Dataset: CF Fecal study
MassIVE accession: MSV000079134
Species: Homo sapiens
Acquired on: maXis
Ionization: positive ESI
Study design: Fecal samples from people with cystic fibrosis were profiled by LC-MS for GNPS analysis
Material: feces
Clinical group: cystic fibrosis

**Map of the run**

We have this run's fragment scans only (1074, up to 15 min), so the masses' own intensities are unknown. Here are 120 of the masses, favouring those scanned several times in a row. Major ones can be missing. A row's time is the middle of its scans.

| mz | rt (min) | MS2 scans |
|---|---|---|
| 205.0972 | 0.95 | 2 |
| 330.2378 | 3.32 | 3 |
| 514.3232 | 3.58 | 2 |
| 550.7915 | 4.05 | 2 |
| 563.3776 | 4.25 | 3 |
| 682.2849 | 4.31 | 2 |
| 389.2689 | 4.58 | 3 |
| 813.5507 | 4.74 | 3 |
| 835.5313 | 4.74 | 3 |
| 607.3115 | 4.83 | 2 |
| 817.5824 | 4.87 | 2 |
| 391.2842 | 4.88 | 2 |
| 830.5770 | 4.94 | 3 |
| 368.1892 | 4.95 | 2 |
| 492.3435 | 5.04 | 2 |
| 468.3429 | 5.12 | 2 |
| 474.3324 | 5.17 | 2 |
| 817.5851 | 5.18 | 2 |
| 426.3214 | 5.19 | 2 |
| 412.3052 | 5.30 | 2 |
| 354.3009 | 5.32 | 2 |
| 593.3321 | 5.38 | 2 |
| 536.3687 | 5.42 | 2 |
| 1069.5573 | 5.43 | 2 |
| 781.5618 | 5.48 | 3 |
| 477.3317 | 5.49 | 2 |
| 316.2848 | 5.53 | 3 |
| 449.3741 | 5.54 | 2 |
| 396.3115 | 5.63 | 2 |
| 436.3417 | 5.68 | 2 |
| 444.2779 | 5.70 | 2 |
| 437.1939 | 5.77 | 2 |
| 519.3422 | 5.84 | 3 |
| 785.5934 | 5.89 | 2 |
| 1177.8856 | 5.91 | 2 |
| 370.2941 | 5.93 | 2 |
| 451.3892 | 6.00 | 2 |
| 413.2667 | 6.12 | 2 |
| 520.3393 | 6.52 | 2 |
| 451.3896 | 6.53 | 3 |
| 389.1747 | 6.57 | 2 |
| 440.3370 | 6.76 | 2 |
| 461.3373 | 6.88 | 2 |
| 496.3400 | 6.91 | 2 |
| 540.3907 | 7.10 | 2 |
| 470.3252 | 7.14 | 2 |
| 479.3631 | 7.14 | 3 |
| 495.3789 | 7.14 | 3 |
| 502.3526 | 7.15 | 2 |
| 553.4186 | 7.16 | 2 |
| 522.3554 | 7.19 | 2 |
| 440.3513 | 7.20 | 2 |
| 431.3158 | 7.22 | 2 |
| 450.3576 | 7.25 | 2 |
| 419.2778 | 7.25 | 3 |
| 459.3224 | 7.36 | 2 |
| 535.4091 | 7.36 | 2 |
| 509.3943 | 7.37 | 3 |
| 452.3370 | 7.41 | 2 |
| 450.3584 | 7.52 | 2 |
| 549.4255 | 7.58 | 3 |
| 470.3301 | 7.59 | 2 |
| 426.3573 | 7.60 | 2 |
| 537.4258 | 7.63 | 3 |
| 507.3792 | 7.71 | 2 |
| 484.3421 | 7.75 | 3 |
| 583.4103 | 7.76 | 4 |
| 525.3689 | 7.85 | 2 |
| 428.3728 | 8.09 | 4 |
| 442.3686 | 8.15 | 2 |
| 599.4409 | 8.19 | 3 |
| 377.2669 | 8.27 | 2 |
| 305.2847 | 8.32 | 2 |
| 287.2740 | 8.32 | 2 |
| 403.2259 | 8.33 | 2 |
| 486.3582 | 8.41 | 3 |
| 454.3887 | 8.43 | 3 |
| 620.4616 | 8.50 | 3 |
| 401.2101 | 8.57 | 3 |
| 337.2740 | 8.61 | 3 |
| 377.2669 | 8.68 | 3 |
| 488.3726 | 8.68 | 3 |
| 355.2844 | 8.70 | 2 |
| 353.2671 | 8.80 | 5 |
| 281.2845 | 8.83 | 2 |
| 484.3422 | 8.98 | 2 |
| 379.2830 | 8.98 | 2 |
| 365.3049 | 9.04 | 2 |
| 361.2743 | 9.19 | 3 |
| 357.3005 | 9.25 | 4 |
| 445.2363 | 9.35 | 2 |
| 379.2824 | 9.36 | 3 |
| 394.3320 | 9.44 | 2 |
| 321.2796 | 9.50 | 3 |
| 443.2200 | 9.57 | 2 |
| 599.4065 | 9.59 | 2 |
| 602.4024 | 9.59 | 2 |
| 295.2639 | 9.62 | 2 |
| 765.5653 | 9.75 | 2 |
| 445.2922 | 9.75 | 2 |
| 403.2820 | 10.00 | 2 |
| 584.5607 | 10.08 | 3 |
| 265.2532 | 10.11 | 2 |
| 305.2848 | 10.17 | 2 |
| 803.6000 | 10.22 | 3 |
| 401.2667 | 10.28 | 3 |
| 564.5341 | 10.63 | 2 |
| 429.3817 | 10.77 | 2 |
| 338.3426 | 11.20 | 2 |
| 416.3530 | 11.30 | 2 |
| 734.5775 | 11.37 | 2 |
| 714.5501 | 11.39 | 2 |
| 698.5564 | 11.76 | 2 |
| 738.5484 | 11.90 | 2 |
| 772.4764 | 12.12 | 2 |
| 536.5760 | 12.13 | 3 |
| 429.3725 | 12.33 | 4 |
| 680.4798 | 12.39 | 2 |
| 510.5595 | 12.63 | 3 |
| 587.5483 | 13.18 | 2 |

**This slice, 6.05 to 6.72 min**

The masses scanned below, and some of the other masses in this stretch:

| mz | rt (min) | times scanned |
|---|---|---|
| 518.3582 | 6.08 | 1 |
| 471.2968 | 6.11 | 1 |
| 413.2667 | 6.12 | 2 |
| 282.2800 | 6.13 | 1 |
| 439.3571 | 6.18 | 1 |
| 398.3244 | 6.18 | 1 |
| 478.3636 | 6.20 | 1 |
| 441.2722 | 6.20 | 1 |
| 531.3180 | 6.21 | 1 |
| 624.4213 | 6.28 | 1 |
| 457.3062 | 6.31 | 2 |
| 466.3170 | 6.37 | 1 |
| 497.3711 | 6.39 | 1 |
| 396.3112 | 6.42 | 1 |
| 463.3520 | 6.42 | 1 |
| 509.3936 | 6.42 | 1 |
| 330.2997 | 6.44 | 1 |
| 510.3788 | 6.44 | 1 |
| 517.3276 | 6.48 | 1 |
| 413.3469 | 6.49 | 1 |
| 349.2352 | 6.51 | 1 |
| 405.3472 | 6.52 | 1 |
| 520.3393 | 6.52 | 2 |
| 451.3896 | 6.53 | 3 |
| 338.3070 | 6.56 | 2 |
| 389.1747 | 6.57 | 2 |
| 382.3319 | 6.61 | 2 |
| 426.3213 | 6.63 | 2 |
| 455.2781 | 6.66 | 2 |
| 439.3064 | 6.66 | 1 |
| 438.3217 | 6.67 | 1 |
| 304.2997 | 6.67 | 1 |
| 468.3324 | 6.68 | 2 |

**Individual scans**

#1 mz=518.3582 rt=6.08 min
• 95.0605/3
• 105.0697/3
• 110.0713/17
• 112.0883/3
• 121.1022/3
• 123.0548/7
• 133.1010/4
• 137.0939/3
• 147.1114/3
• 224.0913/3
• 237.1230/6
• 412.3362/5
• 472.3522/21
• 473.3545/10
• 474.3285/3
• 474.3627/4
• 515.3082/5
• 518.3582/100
Precursor loses CH2O2 to 472.3522. Low-mass fragments fit 133.1010 C10H13+, 110.0713 C5H8N3+, 105.0697 C8H9+, 95.0605 C5H7N2+. Often a marker: 110.0713 (histidine immonium); isomers are possible. No formula scored well. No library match.

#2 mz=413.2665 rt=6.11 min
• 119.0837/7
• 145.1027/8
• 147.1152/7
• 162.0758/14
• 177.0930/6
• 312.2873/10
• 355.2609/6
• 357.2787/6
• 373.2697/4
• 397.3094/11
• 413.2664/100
Ion C24H38NaO4+, likely [M+Na]+ of C24H38O4; structure open.

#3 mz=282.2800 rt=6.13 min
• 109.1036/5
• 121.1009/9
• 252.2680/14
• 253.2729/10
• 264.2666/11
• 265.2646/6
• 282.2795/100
Ion formula C18H36NO+; adduct and structure open. This scan alone may not settle the call.

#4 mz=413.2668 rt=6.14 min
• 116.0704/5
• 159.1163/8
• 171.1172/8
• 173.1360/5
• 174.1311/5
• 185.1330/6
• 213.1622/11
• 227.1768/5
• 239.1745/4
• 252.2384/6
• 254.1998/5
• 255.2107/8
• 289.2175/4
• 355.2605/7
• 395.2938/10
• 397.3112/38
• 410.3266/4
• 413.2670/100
Ion C24H38NaO4+, likely [M+Na]+ of C24H38O4; structure open.

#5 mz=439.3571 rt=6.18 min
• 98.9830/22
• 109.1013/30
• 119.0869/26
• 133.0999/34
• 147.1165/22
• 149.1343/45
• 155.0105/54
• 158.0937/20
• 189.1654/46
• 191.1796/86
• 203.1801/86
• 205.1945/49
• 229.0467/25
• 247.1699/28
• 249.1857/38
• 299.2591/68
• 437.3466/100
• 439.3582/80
Ion formula C30H47O2+; adduct and structure open.

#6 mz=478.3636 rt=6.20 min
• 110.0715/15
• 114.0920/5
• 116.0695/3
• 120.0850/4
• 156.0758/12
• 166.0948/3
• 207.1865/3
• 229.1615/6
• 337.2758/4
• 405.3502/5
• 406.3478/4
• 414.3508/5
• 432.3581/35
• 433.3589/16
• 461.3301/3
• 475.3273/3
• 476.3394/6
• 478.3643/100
Precursor loses CH2O2 to 432.3581. Low-mass fragments fit 114.0920 C6H12NO+. No formula scored well. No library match.

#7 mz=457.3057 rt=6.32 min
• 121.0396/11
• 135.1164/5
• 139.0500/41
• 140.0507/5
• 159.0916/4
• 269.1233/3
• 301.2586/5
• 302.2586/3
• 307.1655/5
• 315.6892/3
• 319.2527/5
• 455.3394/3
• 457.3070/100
Low-mass fragments fit 159.0916 C10H11N2+, 139.0500 C6H7N2O2+, 135.1164 C10H15+. No formula scored well. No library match.

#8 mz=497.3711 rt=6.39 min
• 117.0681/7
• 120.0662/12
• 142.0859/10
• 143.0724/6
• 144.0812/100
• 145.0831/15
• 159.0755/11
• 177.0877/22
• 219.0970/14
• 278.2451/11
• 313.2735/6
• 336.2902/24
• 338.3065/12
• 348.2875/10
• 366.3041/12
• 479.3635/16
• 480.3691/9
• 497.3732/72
Low-mass fragments fit 144.0812 C10H10N+, 120.0662 C4H10NO3+. No formula scored well. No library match.

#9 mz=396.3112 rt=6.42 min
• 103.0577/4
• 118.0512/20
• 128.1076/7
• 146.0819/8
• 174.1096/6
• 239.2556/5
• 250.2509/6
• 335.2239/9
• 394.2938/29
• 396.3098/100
Ion formula probably C23H42NO4+.

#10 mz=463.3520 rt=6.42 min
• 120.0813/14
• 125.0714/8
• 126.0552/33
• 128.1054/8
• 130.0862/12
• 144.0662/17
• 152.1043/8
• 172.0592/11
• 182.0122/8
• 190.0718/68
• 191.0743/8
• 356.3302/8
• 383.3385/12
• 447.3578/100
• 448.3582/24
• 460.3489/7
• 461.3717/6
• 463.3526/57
Low-mass fragments fit 144.0662 C6H10NO3+, 130.0862 C6H12NO2+, 126.0552 C6H8NO2+, 125.0714 C6H9N2O+, 120.0813 C8H10N+. No formula scored well. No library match.

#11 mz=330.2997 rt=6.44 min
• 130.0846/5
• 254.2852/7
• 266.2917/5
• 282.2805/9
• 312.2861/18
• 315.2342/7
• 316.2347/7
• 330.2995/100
Ion formula probably C19H40NO3+.

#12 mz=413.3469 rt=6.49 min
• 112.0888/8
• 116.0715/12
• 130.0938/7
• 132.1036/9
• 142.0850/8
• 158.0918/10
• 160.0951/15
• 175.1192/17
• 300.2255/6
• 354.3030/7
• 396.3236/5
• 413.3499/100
Ion formula probably C22H45N4O3+. This scan alone may not settle the call. Estimated probability 0.85.
Annotated peaks:
- 413.3499 C22H45N4O3+ (precursor)
- 396.3236 C22H42N3O3+ loss of NH3
- 175.1192 C6H15N4O2+
- 158.0918 C6H12N3O2+
Possible structures for C22H44N4O3 [M+H]+ (probability):
- C16:0 N-Acyl Arginine, CCCCCCCCCCCCCCCC(=O)NC(CCCN=C(N)N)C(=O)O 15%
- other 85%

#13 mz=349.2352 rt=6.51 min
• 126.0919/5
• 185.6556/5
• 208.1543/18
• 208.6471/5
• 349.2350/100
Ion formula probably C19H34NaO4+. Another ion of the same compound would help confirm this.

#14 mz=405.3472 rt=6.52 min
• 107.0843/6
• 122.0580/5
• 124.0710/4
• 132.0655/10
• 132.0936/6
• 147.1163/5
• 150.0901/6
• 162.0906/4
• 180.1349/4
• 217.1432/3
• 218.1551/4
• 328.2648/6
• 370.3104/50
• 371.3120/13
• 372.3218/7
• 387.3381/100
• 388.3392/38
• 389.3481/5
Ion formula probably C25H45N2O2+. Another ion of the same compound would help confirm this. Estimated probability 0.59.
Annotated peaks:
- 387.3381 C25H43N2O+ loss of H2O
- 370.3104 C25H40NO+ loss of H2O + NH3
- 328.2648 C22H34NO+
- 147.1163 C11H15+

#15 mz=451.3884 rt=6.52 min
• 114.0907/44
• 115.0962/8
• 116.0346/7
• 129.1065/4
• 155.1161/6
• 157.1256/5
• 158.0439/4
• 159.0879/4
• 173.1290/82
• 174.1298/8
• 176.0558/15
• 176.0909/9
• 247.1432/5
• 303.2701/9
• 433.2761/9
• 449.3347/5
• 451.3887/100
Low-mass fragments fit 116.0346 C4H6NO3+. Ranked ion formulas (unconfirmed): C27H51N2O3+, score 0.35. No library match.

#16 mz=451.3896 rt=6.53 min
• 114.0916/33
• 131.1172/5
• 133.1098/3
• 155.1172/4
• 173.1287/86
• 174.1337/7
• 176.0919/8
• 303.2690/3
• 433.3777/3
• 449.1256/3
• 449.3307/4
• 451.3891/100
Ion formula probably C27H51N2O3+. Estimated probability 0.79.
Annotated peaks:
- 451.3891 C27H51N2O3+ (precursor)
- 173.1287 C8H17N2O2+
- 155.1172 C8H15N2O+
- 131.1172 C6H15N2O+
- 114.0916 C6H12NO+

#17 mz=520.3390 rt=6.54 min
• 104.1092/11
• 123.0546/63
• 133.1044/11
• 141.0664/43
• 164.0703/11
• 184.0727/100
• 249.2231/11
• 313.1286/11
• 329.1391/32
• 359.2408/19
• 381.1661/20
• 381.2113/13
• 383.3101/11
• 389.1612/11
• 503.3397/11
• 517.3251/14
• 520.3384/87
Likely the lipid LPC 18:2 (C26H50NO7P, [M+H]+).

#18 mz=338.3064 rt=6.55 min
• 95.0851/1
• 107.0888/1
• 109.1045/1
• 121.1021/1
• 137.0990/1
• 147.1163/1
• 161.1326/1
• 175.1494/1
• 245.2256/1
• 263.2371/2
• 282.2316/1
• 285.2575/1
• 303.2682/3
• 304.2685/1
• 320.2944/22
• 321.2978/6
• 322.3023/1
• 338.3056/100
Ion formula C21H40NO2+; adduct and structure open. Estimated probability 1.00.
Annotated peaks:
- 338.3056 C21H40NO2+ (precursor)
- 320.2944 C21H38NO+ loss of H2O
- 303.2682 C21H35O+ loss of H2O + NH3
- 285.2575 C21H33+ loss of 2 H2O + NH3
- 263.2371 C18H31O+ loss of C3H9NO
- 245.2256 C18H29+

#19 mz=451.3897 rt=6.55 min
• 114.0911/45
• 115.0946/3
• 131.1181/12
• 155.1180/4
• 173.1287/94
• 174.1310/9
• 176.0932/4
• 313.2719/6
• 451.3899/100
Ion formula probably C27H51N2O3+. Estimated probability 0.79.
Annotated peaks:
- 451.3899 C27H51N2O3+ (precursor)
- 173.1287 C8H17N2O2+
- 131.1181 C6H15N2O+
- 114.0911 C6H12NO+

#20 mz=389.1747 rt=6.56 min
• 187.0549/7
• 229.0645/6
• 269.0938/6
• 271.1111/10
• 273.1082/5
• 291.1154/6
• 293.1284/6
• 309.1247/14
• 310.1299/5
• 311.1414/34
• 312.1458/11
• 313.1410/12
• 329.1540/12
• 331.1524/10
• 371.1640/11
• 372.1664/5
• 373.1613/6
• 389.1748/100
Precursor loses H2O to 371.1640, C2H4O2 to 329.1540. No formula scored well. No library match.

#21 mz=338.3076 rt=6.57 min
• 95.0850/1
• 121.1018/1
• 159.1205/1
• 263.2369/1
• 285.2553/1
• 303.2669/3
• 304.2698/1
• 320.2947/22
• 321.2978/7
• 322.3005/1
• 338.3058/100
Ion formula C21H40NO2+; adduct and structure open. Estimated probability 1.00.
Annotated peaks:
- 338.3058 C21H40NO2+ (precursor)
- 320.2947 C21H38NO+ loss of H2O
- 303.2669 C21H35O+ loss of H2O + NH3
- 263.2369 C18H31O+ loss of C3H9NO

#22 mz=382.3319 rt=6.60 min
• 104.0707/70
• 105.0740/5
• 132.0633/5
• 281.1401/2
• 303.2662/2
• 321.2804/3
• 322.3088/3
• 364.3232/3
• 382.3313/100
Low-mass fragments fit 104.0707 C4H10NO2+. Ranked ion formulas (unconfirmed): C23H44NO3+, score 0.95. The first would be C23H43NO3 as [M+H]+. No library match.

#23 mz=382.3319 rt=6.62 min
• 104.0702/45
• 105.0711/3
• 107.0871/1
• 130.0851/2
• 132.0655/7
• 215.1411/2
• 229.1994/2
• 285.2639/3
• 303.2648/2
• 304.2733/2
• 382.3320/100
Ranked ion formulas (unconfirmed): C23H44NO3+, score 0.54. The first would be C23H43NO3 as [M+H]+. Assuming C23H44NO3+: fragment formulas: 132.0655 C5H10NO3+, 104.0702 C4H10NO2+. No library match.

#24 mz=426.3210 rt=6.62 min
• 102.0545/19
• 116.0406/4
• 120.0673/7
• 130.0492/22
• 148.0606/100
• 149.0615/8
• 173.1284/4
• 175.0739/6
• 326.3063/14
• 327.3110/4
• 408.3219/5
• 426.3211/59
Tentatively the lipid FA 19:1 amide of glutamic acid (C24H43NO5, [M+H]+). Estimated probability 0.51.
Annotated peaks:
- 426.3211 C24H44NO5+ (precursor)
- 326.3063 C20H40NO2+
- 148.0606 C5H10NO4+
- 130.0492 C5H8NO3+
- 102.0545 C4H8NO2+

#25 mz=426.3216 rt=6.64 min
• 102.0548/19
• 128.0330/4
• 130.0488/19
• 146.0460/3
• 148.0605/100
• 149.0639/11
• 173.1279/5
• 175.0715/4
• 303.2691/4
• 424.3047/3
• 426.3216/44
Tentatively the lipid FA 19:1 amide of glutamic acid (C24H43NO5, [M+H]+). Estimated probability 0.51.
Annotated peaks:
- 426.3216 C24H44NO5+ (precursor)
- 303.2691 C21H35O+
- 148.0605 C5H10NO4+
- 102.0548 C4H8NO2+

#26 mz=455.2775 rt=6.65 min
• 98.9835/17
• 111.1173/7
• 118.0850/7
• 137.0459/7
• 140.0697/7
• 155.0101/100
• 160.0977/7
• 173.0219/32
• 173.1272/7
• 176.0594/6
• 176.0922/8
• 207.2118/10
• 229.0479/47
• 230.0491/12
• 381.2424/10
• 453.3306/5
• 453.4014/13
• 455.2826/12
Ion C21H44O8P+, likely [M+H]+ of C21H43O8P; structure open. Estimated probability 0.89. Likely class: Glycerophospholipids. This scan alone may not settle the call.
Annotated peaks:
- 229.0479 C6H14O7P+
- 155.0101 C3H8O5P+
- 111.1173 C8H15+
- 98.9835 H4O4P+

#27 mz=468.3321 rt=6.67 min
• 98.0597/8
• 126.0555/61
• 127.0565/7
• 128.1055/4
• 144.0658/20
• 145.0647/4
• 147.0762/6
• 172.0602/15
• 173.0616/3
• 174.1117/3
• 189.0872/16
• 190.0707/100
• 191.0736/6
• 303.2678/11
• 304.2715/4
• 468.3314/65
Low-mass fragments fit 147.0762 C5H11N2O3+, 144.0658 C6H10NO3+, 126.0555 C6H8NO2+. No formula scored well. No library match.

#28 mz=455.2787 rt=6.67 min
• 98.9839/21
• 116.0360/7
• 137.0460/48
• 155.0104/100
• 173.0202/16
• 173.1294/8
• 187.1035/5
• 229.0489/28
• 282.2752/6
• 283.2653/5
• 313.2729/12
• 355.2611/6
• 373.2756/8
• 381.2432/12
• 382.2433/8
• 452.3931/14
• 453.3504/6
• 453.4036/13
Tentatively the lipid LPG O-15:1 (C21H43O8P, [M+H]+). This scan alone may not settle the call. Estimated probability 0.50.
Annotated peaks:
- 355.2611 C17H40O5P+
- 313.2729 C19H37O3+
- 173.0202 C3H10O6P+
- 155.0104 C3H8O5P+
- 98.9839 H4O4P+

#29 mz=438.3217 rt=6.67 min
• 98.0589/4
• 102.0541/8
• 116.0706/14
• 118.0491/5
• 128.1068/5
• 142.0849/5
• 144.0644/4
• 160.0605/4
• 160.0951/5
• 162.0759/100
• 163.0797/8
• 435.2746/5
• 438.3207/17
Ion formula C25H44NO5+; adduct and structure open. Estimated probability 0.98.
Annotated peaks:
- 438.3207 C25H44NO5+ (precursor)
- 162.0759 C6H12NO4+
- 160.0605 C6H10NO4+
- 128.1068 C7H14NO+
- 118.0491 C4H8NO3+
- 116.0706 C5H10NO2+
- 102.0541 C4H8NO2+

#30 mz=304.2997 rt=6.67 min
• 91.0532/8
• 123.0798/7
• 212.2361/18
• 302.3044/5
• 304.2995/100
Ion formula C21H38N+; adduct and structure open. Estimated probability 1.00. Likely class: Benzene and substituted derivatives.
Annotated peaks:
- 304.2995 C21H38N+ (precursor)
- 212.2361 C14H30N+ loss of C7H8
- 91.0532 C7H7+

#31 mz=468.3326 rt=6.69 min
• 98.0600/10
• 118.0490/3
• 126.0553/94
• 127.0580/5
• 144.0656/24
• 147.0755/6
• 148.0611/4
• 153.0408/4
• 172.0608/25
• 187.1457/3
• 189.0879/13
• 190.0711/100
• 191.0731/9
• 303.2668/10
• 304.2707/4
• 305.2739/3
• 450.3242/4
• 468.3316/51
Low-mass fragments fit 147.0755 C5H11N2O3+, 144.0656 C6H10NO3+, 126.0553 C6H8NO2+, 98.0600 C5H8NO+. No formula scored well. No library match.

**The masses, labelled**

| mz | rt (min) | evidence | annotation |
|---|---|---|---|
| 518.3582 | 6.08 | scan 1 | unknown |
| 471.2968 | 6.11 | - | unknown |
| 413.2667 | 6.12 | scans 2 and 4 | probably C24H38O4 [M+Na]+ |
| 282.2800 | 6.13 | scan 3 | probably C18H36NO+ |
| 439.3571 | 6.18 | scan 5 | probably C30H47O2+ |
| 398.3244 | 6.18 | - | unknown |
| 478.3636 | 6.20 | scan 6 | unknown |
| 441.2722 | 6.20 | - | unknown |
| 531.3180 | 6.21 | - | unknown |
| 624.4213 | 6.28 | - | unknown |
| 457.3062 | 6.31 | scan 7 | unknown |
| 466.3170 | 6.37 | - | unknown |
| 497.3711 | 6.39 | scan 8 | unknown |
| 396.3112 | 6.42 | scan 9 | tentatively C23H42NO4+ |
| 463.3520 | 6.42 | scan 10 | unknown |
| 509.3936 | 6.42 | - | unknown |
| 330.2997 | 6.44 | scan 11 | tentatively C19H40NO3+ |
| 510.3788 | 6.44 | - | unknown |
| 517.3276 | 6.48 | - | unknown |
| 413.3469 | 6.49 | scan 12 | tentatively C22H45N4O3+ |
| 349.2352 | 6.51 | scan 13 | tentatively C19H34NaO4+ |
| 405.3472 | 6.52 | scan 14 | tentatively C25H45N2O2+ |
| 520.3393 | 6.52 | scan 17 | likely LPC 18:2, C26H50NO7P [M+H]+ |
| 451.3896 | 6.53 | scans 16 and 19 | tentatively C27H51N2O3+ |
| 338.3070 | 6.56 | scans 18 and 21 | C21H40NO2+ |
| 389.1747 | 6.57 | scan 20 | unknown |
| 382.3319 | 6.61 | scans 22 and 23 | unknown |
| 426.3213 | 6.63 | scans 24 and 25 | tentatively FA 19:1 amide of glutamic acid, C24H43NO5 [M+H]+ |
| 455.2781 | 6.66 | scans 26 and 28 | tentatively LPG O-15:1, C21H43O8P [M+H]+ |
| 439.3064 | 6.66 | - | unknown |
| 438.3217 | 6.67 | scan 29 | C25H44NO5+ |
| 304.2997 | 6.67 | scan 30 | C21H38N+ |
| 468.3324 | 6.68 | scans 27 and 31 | unknown |